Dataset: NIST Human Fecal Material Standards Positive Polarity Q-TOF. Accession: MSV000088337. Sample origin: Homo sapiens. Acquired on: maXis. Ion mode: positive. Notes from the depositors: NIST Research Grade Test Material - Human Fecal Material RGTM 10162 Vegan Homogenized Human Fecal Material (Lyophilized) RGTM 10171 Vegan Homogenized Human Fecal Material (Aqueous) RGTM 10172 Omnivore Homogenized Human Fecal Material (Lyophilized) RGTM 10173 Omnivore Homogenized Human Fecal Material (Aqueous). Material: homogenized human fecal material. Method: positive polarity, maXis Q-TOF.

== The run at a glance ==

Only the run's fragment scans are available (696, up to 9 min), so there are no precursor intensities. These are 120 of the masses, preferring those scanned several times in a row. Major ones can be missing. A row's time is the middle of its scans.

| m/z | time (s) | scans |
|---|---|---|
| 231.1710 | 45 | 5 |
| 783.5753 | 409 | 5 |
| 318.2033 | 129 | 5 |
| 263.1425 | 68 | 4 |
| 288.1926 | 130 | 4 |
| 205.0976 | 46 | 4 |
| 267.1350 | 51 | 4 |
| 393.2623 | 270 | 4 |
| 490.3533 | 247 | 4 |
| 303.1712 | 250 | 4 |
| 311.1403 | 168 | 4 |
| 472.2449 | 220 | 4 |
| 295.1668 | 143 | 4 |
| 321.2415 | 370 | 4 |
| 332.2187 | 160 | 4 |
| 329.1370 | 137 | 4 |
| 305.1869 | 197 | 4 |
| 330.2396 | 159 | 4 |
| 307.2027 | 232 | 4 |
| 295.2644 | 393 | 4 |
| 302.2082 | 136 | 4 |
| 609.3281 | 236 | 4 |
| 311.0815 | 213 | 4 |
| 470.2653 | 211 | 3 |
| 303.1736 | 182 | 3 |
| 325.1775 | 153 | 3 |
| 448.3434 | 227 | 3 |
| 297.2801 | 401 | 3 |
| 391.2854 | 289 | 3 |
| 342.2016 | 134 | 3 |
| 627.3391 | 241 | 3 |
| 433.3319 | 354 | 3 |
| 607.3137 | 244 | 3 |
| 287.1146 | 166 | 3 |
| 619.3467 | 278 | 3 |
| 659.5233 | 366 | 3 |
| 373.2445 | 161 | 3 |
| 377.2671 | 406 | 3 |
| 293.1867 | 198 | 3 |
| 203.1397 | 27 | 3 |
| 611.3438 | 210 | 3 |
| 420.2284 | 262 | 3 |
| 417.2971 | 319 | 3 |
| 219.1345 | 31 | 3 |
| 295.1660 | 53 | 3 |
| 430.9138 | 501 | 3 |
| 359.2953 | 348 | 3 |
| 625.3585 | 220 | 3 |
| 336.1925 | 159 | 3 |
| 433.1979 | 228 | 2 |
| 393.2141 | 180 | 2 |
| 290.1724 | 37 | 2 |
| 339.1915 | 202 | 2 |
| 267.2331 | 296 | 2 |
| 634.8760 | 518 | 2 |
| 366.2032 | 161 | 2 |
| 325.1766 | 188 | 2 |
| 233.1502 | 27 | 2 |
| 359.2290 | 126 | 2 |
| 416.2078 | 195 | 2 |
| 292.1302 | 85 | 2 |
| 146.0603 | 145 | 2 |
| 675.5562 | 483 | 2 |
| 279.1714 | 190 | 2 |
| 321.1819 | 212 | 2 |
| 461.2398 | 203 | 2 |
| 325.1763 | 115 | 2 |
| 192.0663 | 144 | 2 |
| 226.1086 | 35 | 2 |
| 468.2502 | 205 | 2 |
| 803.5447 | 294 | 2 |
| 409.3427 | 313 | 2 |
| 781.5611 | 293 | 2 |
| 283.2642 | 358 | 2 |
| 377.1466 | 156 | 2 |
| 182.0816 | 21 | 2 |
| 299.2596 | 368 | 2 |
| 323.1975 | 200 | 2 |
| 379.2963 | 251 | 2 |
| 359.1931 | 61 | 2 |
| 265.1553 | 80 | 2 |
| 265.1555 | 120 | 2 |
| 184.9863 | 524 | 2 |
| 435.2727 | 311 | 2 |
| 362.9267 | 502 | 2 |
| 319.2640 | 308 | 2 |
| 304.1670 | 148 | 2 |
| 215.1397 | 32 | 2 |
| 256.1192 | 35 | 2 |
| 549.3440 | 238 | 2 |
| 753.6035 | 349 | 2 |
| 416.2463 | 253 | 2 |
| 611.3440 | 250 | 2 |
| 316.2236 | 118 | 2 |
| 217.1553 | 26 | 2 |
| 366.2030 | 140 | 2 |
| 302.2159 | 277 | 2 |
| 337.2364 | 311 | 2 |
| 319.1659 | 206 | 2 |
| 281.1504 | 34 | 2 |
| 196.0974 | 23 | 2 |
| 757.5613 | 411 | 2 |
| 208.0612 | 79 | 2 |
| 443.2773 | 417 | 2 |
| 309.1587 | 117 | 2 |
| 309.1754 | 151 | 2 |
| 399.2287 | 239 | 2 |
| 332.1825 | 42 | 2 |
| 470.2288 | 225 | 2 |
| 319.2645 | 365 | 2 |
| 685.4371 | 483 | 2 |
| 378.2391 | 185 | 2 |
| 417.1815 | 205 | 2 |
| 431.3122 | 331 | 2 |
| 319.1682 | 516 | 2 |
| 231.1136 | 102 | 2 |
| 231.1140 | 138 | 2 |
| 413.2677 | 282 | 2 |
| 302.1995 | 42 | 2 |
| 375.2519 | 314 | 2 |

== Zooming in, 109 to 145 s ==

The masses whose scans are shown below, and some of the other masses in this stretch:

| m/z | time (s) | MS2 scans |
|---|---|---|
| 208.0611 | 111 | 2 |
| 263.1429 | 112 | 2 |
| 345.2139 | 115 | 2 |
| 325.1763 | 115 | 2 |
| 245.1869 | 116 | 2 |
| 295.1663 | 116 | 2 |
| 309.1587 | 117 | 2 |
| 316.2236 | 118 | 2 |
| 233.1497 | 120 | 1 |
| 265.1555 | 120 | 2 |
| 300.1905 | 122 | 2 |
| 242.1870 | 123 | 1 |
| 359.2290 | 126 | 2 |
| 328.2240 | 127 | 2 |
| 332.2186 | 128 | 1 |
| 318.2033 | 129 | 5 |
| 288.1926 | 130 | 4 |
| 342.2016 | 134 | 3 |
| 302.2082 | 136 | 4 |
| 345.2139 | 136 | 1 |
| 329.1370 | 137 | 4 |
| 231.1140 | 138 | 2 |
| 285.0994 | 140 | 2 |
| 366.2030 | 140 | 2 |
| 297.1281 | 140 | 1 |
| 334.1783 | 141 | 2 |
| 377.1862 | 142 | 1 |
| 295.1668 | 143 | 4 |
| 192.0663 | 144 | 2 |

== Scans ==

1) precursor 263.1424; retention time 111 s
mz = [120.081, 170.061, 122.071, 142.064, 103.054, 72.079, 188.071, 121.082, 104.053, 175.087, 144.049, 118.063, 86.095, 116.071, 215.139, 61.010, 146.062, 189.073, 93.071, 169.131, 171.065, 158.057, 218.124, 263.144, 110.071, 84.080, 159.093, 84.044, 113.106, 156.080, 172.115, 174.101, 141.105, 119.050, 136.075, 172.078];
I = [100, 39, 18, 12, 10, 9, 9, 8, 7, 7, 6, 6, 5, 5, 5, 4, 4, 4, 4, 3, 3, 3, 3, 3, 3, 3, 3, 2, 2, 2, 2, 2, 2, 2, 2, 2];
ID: By mass alone: 103.054 C8H7+.

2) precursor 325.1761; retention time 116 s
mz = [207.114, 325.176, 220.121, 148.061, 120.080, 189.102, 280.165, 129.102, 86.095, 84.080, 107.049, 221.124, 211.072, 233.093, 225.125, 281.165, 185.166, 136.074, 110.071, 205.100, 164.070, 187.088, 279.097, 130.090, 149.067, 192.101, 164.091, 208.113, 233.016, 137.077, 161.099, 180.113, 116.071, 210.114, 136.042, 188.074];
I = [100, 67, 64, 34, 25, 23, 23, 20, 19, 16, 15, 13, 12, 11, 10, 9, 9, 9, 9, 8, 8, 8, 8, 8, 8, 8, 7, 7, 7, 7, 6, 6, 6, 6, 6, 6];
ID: Likely calcium adduct ion: CaC12H31NO6+.

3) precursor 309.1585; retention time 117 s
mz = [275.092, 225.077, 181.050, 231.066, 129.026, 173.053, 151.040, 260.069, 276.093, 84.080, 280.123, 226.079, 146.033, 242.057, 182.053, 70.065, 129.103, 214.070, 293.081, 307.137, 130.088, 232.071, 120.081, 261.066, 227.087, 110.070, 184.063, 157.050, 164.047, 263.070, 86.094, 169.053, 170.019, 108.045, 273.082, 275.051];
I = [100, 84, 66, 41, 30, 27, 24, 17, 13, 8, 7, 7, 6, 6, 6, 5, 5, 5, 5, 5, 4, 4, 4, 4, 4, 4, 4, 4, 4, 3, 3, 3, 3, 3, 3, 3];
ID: By mass alone: 129.103 C6H13N2O+, 84.080 C5H10N+, 70.065 C4H8N+.

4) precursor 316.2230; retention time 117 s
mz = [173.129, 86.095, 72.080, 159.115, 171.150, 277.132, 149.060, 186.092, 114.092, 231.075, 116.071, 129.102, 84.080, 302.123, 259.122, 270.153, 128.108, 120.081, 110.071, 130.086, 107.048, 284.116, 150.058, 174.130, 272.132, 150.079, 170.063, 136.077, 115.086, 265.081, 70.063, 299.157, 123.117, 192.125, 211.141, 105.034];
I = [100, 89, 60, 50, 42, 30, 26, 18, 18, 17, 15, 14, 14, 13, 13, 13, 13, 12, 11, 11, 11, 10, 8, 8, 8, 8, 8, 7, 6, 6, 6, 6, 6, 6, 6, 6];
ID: Best ion formula, uncertain: C15H30N3O4+. This scan alone may not settle the call.

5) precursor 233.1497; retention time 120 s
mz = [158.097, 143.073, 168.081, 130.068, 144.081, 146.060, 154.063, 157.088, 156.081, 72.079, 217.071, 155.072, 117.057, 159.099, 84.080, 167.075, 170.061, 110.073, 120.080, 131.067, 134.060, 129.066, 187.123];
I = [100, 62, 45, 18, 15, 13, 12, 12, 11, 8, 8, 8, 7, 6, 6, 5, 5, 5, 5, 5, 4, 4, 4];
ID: By mass alone: 84.080 C5H10N+.

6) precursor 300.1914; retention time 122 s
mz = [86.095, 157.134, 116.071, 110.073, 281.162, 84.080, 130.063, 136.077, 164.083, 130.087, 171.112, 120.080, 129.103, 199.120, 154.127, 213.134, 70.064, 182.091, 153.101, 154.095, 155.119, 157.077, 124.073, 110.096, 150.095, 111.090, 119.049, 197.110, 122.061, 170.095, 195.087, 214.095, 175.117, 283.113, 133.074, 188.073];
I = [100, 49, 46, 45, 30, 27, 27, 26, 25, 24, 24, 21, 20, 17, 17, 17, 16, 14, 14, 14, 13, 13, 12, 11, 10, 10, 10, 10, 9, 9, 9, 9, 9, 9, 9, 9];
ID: Best ion formula, uncertain: C14H26N3O4+. This scan alone may not settle the call.
Candidates for C14H25N3O4 [M+H]+, with the chance of each:
- Leu-Ala-Pro, CC(C)CC(N)C(=O)NC(C)C(=O)N1CCCC1C(=O)O (0.14)
- Ala-Ile-Pro, CCC(C)C(NC(=O)C(C)N)C(=O)N1CCCC1C(=O)O (0.09)
- Ile-Ala-Pro, CCC(C)C(N)C(=O)NC(C)C(=O)N1CCCC1C(=O)O (0.07)
- Ala-Leu-Pro, CC(C)CC(NC(=O)C(C)N)C(=O)N1CCCC1C(=O)O (0.06)
- none of these (0.64)
Assigned peaks:
- 182.091: C8H12N3O2+ (C6H14O2 lost)
- 171.112: C8H15N2O2+ (C6H11NO2 lost)
- 164.083: C10H12O2+•
- 157.134: C8H17N2O+ (C6H9NO3 lost)
- 157.077: C10H9N2+
- 130.087: C6H12NO2+ (C8H14N2O2 lost)
- 129.103: C6H13N2O+ (C8H13NO3 lost)
- 119.049: C8H7O+
- 116.071: C5H10NO2+ (C9H16N2O2 lost)
- 110.096: C7H12N+ (C7H14N2O4 lost)
- 86.095: C5H12N+
- 84.080: C5H10N+
- 70.064: C4H8N+

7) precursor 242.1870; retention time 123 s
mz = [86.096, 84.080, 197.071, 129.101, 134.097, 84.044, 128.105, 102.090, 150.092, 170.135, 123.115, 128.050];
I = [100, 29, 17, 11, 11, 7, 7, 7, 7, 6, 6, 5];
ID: Tentative formulas, best first: C12H24N3O2+ 0.65. Assuming C12H24N3O2+: assigned ions: 150.092 C9H12NO+, 134.097 C9H12N+, 129.101 C6H13N2O+, 128.050 C9H6N+, 102.090 C5H12NO+, 86.096 C5H12N+, 84.080 C5H10N+, 84.044 C4H6NO+.

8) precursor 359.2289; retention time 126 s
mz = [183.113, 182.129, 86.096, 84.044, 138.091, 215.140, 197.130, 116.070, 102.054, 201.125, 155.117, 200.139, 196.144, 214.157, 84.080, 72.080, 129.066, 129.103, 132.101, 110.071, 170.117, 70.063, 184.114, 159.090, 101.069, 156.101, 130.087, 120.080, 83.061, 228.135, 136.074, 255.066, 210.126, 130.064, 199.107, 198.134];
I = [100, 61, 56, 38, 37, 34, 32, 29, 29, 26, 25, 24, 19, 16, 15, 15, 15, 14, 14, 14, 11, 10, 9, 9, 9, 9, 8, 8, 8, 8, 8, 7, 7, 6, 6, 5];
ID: [M+H]+ of C16H30N4O5; a weak lead is Gln-Val-Leu, CC(C)CC(NC(=O)C(NC(=O)C(N)CCC(N)=O)C(C)C)C(=O)O or something close to it.
Candidates for C16H30N4O5 [M+H]+, with the chance of each:
- Gln-Val-Leu, CC(C)CC(NC(=O)C(NC(=O)C(N)CCC(N)=O)C(C)C)C(=O)O (0.28)
- Gln-Val-Ile, CCC(C)C(NC(=O)C(NC(=O)C(N)CCC(N)=O)C(C)C)C(=O)O (0.08)
- none of these (0.64)
Assigned peaks:
- 228.135: C10H18N3O3+ (C6H13NO2 lost)
- 215.140: C13H17N3+•
- 200.139: C9H18N3O2+ (C7H13NO3 lost)
- 199.107: C9H15N2O3+ (C7H16N2O2 lost)
- 196.144: C10H18N3O+ (C6H13NO4 lost)
- 183.113: C9H15N2O2+ (C7H16N2O3 lost)
- 182.129: C9H16N3O+ (C7H15NO4 lost)
- 170.117: C9H16NO2+ (C7H15N3O3 lost)
- 155.117: C8H15N2O+
- 138.091: C8H12NO+
- 130.087: C6H12NO2+
- 130.064: C9H8N+
- 129.103: C6H13N2O+
- 129.066: C5H9N2O2+
- 116.070: C5H10NO2+
- 110.071: C5H8N3+
- 102.054: C4H8NO2+
- 86.096: C5H12N+
- 84.080: C5H10N+
- 84.044: C4H6NO+
- 83.061: C4H7N2+
- 72.080: C4H10N+

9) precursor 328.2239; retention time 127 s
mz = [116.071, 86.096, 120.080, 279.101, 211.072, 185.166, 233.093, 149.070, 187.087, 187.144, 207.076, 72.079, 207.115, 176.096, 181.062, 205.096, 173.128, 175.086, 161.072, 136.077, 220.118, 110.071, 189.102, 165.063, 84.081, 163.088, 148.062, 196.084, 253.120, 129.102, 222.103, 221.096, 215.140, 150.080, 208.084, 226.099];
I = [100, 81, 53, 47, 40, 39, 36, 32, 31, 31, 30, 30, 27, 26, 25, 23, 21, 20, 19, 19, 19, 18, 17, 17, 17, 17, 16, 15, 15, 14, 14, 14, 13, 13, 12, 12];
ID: Ion C16H30N3O4+, likely [M+H]+ of C16H29N3O4; structure open.

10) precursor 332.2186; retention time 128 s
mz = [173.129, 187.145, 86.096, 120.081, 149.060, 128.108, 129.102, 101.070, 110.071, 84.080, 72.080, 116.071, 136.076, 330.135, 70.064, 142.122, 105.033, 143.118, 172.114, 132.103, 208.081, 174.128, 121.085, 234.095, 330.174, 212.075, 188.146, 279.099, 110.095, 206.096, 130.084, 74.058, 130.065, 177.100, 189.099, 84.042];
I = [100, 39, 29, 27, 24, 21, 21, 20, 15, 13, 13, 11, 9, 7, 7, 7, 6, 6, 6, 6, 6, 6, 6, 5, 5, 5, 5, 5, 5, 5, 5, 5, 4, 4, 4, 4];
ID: Ion formula C15H30N3O5+; adduct and structure open.
Assigned peaks:
- 187.145: C9H19N2O2+ (C6H11NO3 lost)
- 174.128: C12H16N+
- 149.060: C9H9O2+
- 143.118: C7H15N2O+ (C8H15NO4 lost)
- 142.122: C8H16NO+ (C7H14N2O4 lost)
- 136.076: C8H10NO+
- 130.065: C9H8N+
- 129.102: C6H13N2O+
- 128.108: C7H14NO+
- 116.071: C5H10NO2+
- 110.071: C5H8N3+
- 105.033: C7H5O+
- 101.070: C4H9N2O+
- 86.096: C5H12N+
- 84.080: C5H10N+
- 70.064: C4H8N+

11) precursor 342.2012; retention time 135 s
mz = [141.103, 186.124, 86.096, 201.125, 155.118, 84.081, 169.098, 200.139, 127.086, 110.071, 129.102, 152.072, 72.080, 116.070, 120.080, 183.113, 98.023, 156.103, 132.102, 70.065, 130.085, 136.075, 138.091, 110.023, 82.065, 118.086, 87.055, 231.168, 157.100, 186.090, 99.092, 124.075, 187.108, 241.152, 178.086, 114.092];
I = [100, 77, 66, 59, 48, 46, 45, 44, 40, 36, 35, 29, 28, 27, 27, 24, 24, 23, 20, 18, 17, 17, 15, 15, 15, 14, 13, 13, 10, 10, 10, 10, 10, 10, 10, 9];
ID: By mass alone: 155.118 C8H15N2O+, 141.103 C7H13N2O+, 118.086 C5H12NO2+, 116.070 C5H10NO2+, 114.092 C6H12NO+, 110.023 C5H4NO2+, 99.092 C5H11N2+, 87.055 C3H7N2O+, 86.096 C5H12N+, 84.081 C5H10N+, 82.065 C5H8N+, 72.080 C4H10N+, 70.065 C4H8N+.

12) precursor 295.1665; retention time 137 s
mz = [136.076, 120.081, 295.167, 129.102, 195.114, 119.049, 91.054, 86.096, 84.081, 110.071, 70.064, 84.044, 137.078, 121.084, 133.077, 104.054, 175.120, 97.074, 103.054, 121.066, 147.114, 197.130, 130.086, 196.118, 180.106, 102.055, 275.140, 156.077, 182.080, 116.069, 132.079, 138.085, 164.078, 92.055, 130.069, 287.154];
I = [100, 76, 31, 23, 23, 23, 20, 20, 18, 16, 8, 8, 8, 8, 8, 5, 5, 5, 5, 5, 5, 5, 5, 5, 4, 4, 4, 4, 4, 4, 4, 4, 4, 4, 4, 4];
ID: Ion C15H23N2O4+, likely [M+H]+ of C15H22N2O4; structure open. This scan alone may not settle the call.
Candidates for C15H22N2O4 [M+H]+, with the chance of each:
- 2-(6-aminohexanoylamino)-3-(4-hydroxyphenyl)propanoic acid, NCCCCCC(=O)NC(Cc1ccc(O)cc1)C(=O)O (0.09)
- H-Tyr-Ile-OH, CCC(C)C(NC(=O)C(N)Cc1ccc(O)cc1)C(=O)O (0.06)
- H-Leu-Tyr-OH, CC(C)CC(N)C(=O)NC(Cc1ccc(O)cc1)C(=O)O (0.04)
- Ile-Tyr, CCC(C)C(N)C(=O)NC(Cc1ccc(O)cc1)C(=O)O (0.03)
- none of these (0.78)
Assigned peaks:
- 295.167: precursor
- 195.114: C10H15N2O2+ (C5H8O2 lost)
- 182.080: C9H12NO3+ (C6H11NO lost)
- 136.076: C8H10NO+ (C7H13NO3 lost)
- 133.077: C8H9N2+ (C7H14O4 lost)
- 130.086: C6H12NO2+ (C9H11NO2 lost)
- 129.102: C6H13N2O+ (C9H10O3 lost)
- 119.049: C8H7O+ (C7H16N2O3 lost)
- 103.054: C8H7+ (C7H16N2O4 lost)
- 102.055: C4H8NO2+ (C11H15NO2 lost)
- 91.054: C7H7+
- 86.096: C5H12N+
- 84.081: C5H10N+
- 84.044: C4H6NO+

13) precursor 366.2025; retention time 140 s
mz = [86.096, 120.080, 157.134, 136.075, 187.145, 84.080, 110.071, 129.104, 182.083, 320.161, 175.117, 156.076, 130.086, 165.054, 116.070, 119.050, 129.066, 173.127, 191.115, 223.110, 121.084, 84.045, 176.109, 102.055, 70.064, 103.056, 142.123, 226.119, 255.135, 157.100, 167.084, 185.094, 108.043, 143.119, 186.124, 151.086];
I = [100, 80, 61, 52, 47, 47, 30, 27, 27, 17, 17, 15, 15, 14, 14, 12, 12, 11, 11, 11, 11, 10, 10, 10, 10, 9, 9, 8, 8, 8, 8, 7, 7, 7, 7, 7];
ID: [M+H]+ of C18H27N3O5; a weak lead is Ala-Leu-Tyr, CC(C)CC(NC(=O)C(C)N)C(=O)NC(Cc1ccc(O)cc1)C(=O)O or something close to it.
Candidates for C18H27N3O5 [M+H]+, with the chance of each:
- Ala-Leu-Tyr, CC(C)CC(NC(=O)C(C)N)C(=O)NC(Cc1ccc(O)cc1)C(=O)O (0.06)
- Leu-Ala-Tyr, CC(C)CC(N)C(=O)NC(C)C(=O)NC(Cc1ccc(O)cc1)C(=O)O (0.06)
- Ile-Ala-Tyr, CCC(C)C(N)C(=O)NC(C)C(=O)NC(Cc1ccc(O)cc1)C(=O)O (0.05)
- Ala-Ile-Tyr, CCC(C)C(NC(=O)C(C)N)C(=O)NC(Cc1ccc(O)cc1)C(=O)O (0.04)
- none of these (0.79)
Assigned peaks:
- 320.161: C16H22N3O4+ (C2H6O lost)
- 255.135: C12H19N2O4+ (C6H9NO lost)
- 226.119: C10H16N3O3+ (C8H12O2 lost)
- 187.145: C9H19N2O2+ (C9H9NO3 lost)
- 186.124: C8H16N3O2+ (C10H12O3 lost)
- 182.083: C12H10N2+•
- 165.054: C9H9O3+
- 157.134: C8H17N2O+
- 157.100: C12H13+
- 156.076: C6H10N3O2+
- 151.086: C8H11N2O+
- 143.119: C7H15N2O+
- 142.123: C8H16NO+
- 136.075: C8H10NO+
- 130.086: C6H12NO2+
- 129.066: C5H9N2O2+
- 119.050: C8H7O+
- 116.070: C5H10NO2+
- 110.071: C5H8N3+
- 108.043: C6H6NO+
- 102.055: C4H8NO2+
- 86.096: C5H12N+
- 84.080: C5H10N+
- 70.064: C4H8N+

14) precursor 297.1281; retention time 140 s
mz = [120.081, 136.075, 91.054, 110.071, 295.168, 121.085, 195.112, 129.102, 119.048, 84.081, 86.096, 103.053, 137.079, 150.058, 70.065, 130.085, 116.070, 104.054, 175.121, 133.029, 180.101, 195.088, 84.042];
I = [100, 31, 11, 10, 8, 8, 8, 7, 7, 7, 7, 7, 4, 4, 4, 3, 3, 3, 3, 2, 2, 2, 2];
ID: [M+H]+ of C14H20N2O3S; a weak lead is H-Phe-Met-OH, CSCCC(NC(=O)C(N)Cc1ccccc1)C(=O)O or something close to it.
Assigned peaks:
- 195.112: C10H15N2O2+ (C4H6OS lost)
- 150.058: C5H12NO2S+ (C9H9NO lost)
- 136.075: C8H10NO+ (C6H11NO2S lost)
- 129.102: C6H13N2O+ (C8H8O2S lost)
- 119.048: C8H7O+ (C6H14N2O2S lost)
- 103.053: C8H7+ (C6H14N2O3S lost)
- 91.054: C7H7+
- 86.096: C5H12N+
- 84.081: C5H10N+

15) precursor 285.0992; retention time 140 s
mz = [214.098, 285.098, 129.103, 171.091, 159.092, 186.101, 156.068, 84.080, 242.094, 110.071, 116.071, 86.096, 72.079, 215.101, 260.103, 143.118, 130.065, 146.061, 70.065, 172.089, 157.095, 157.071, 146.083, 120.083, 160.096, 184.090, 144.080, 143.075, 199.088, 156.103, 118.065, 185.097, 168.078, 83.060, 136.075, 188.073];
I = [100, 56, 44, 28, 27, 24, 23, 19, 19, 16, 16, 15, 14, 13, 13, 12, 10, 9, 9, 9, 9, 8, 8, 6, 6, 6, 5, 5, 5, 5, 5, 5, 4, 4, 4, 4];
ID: Best ion formula, uncertain: C14H13N4O3+.
Assigned peaks:
- 285.098: precursor
- 214.098: C12H12N3O+ (C2HNO2 lost)
- 186.101: C11H12N3+ (C3HNO3 lost)
- 171.091: C11H11N2+ (C3H2N2O3 lost)
- 159.092: C10H11N2+ (C4H2N2O3 lost)
- 156.068: C10H8N2+•
- 144.080: C10H10N+ (C4H3N3O3 lost)
- 136.075: C8H10NO+ (C6H3N3O2 lost)
- 130.065: C9H8N+ (C5H5N3O3 lost)
- 118.065: C8H8N+ (C6H5N3O3 lost)
- 110.071: C5H8N3+ (C9H5NO3 lost)
- 83.060: C4H7N2+
- 70.065: C4H8N+

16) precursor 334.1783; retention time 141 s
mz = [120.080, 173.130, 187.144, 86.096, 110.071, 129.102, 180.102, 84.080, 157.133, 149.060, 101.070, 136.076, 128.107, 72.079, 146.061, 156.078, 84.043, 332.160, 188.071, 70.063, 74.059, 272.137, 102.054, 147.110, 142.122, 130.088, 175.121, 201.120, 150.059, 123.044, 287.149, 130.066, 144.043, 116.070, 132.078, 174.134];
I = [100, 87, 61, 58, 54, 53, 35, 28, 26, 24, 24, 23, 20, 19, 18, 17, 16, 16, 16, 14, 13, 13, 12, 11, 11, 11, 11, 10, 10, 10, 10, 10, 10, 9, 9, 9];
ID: Ion C14H28N3O4S+, likely [M+H]+ of C14H27N3O4S; structure open. This scan alone may not settle the call.
Assigned peaks:
- 187.144: C9H19N2O2+ (C5H9NO2S lost)
- 180.102: C10H14NO2+
- 157.133: C8H17N2O+ (C6H11NO3S lost)
- 150.059: C5H12NO2S+ (C9H16N2O2 lost)
- 149.060: C9H9O2+
- 144.043: C9H6NO+
- 142.122: C8H16NO+ (C6H12N2O3S lost)
- 136.076: C8H10NO+
- 130.066: C9H8N+
- 129.102: C6H13N2O+
- 128.107: C7H14NO+
- 123.044: C7H7O2+
- 116.070: C5H10NO2+
- 110.071: C5H8N3+
- 102.054: C4H8NO2+
- 101.070: C4H9N2O+
- 86.096: C5H12N+
- 84.080: C5H10N+
- 84.043: C4H6NO+

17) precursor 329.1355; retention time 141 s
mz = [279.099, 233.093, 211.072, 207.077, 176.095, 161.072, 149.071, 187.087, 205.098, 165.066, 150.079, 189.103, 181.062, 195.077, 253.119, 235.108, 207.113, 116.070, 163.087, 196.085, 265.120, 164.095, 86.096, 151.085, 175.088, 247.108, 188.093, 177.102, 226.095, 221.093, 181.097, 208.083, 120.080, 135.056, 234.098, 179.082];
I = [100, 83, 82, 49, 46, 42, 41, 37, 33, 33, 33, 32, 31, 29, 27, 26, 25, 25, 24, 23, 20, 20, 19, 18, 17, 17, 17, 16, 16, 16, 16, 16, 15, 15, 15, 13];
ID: Likely calcium adduct ion: CaC10H27NO8+.

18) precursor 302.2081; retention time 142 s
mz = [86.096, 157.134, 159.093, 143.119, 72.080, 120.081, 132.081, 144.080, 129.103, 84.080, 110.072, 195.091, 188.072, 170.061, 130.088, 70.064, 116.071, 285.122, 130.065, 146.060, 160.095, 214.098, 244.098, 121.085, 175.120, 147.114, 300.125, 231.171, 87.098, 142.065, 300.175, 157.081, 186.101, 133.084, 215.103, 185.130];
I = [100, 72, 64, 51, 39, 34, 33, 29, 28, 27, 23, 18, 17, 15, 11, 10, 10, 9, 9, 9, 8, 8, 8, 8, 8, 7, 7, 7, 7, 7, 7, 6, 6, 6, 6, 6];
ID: Best ion formula, uncertain: C14H28N3O4+.
Candidates for C14H27N3O4 [M+H]+, with the chance of each:
- Leu-Ala-Val, CC(C)CC(N)C(=O)NC(C)C(=O)NC(C(=O)O)C(C)C (0.05)
- Ala-Leu-Val, CC(C)CC(NC(=O)C(C)N)C(=O)NC(C(=O)O)C(C)C (0.05)
- Ala-Ile-Val, CCC(C)C(NC(=O)C(C)N)C(=O)NC(C(=O)O)C(C)C (0.05)
- Ala-Val-Ile, CCC(C)C(NC(=O)C(NC(=O)C(C)N)C(C)C)C(=O)O (0.05)
- none of these (0.80)
Assigned peaks:
- 231.171: C11H23N2O3+ (C3H5NO lost)
- 215.103: C9H15N2O4+ (C5H13N lost)
- 186.101: C11H12N3+
- 157.134: C8H17N2O+ (C6H11NO3 lost)
- 146.060: C9H8NO+
- 144.080: C10H10N+
- 142.065: C10H8N+
- 132.081: C9H10N+
- 130.065: C9H8N+
- 129.103: C6H13N2O+ (C8H15NO3 lost)
- 116.071: C5H10NO2+ (C9H18N2O2 lost)
- 86.096: C5H12N+
- 84.080: C5H10N+
- 72.080: C4H10N+
- 70.064: C4H8N+

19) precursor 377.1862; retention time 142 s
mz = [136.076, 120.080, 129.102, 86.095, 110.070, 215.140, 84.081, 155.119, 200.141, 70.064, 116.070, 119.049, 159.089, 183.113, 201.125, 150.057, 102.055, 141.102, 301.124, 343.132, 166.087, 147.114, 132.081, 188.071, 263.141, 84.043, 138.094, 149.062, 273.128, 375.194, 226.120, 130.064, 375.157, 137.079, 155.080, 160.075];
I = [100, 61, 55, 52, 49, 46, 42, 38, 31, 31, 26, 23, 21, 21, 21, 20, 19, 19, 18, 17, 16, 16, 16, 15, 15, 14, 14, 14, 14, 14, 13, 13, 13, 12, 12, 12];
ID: By mass alone: 166.087 C9H12NO2+, 141.102 C7H13N2O+, 136.076 C8H10NO+, 132.081 C9H10N+, 129.102 C6H13N2O+, 116.070 C5H10NO2+, 102.055 C4H8NO2+, 86.095 C5H12N+, 84.081 C5H10N+.

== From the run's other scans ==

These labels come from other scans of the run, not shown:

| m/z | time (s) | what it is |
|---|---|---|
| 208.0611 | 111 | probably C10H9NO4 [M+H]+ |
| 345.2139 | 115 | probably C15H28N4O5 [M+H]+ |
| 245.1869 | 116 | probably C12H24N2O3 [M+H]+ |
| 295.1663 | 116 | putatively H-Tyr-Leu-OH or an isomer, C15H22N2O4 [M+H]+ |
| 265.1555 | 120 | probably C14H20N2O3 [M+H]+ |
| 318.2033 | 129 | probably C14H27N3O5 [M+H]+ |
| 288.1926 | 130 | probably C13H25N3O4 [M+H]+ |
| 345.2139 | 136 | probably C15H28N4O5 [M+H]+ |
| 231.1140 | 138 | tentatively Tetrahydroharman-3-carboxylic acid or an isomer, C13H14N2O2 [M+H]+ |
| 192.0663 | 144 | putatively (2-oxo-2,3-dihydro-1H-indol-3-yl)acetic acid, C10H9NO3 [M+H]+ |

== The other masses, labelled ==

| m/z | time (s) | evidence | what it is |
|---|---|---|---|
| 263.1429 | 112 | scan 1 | unlabelled |
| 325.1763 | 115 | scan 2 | probably a calcium adduct ion |
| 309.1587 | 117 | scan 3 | unlabelled |
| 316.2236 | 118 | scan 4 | tentatively C15H30N3O4+ |
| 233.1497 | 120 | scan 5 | unlabelled |
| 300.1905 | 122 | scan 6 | tentatively C14H26N3O4+ |
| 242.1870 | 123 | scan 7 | unlabelled |
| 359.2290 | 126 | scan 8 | tentatively Gln-Val-Leu or an isomer, C16H30N4O5 [M+H]+ |
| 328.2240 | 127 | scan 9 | probably C16H29N3O4 [M+H]+ |
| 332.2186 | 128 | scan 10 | C15H30N3O5+ |
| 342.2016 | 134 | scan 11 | unlabelled |
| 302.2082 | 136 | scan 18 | tentatively C14H28N3O4+ |
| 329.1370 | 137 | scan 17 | probably a calcium adduct ion |
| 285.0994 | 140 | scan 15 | tentatively C14H13N4O3+ |
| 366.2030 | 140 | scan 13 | tentatively Ala-Leu-Tyr or an isomer, C18H27N3O5 [M+H]+ |
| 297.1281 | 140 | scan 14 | tentatively H-Phe-Met-OH or an isomer, C14H20N2O3S [M+H]+ |
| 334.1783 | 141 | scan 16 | probably C14H27N3O4S [M+H]+ |
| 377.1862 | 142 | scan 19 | unlabelled |
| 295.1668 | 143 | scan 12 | probably C15H22N2O4 [M+H]+ |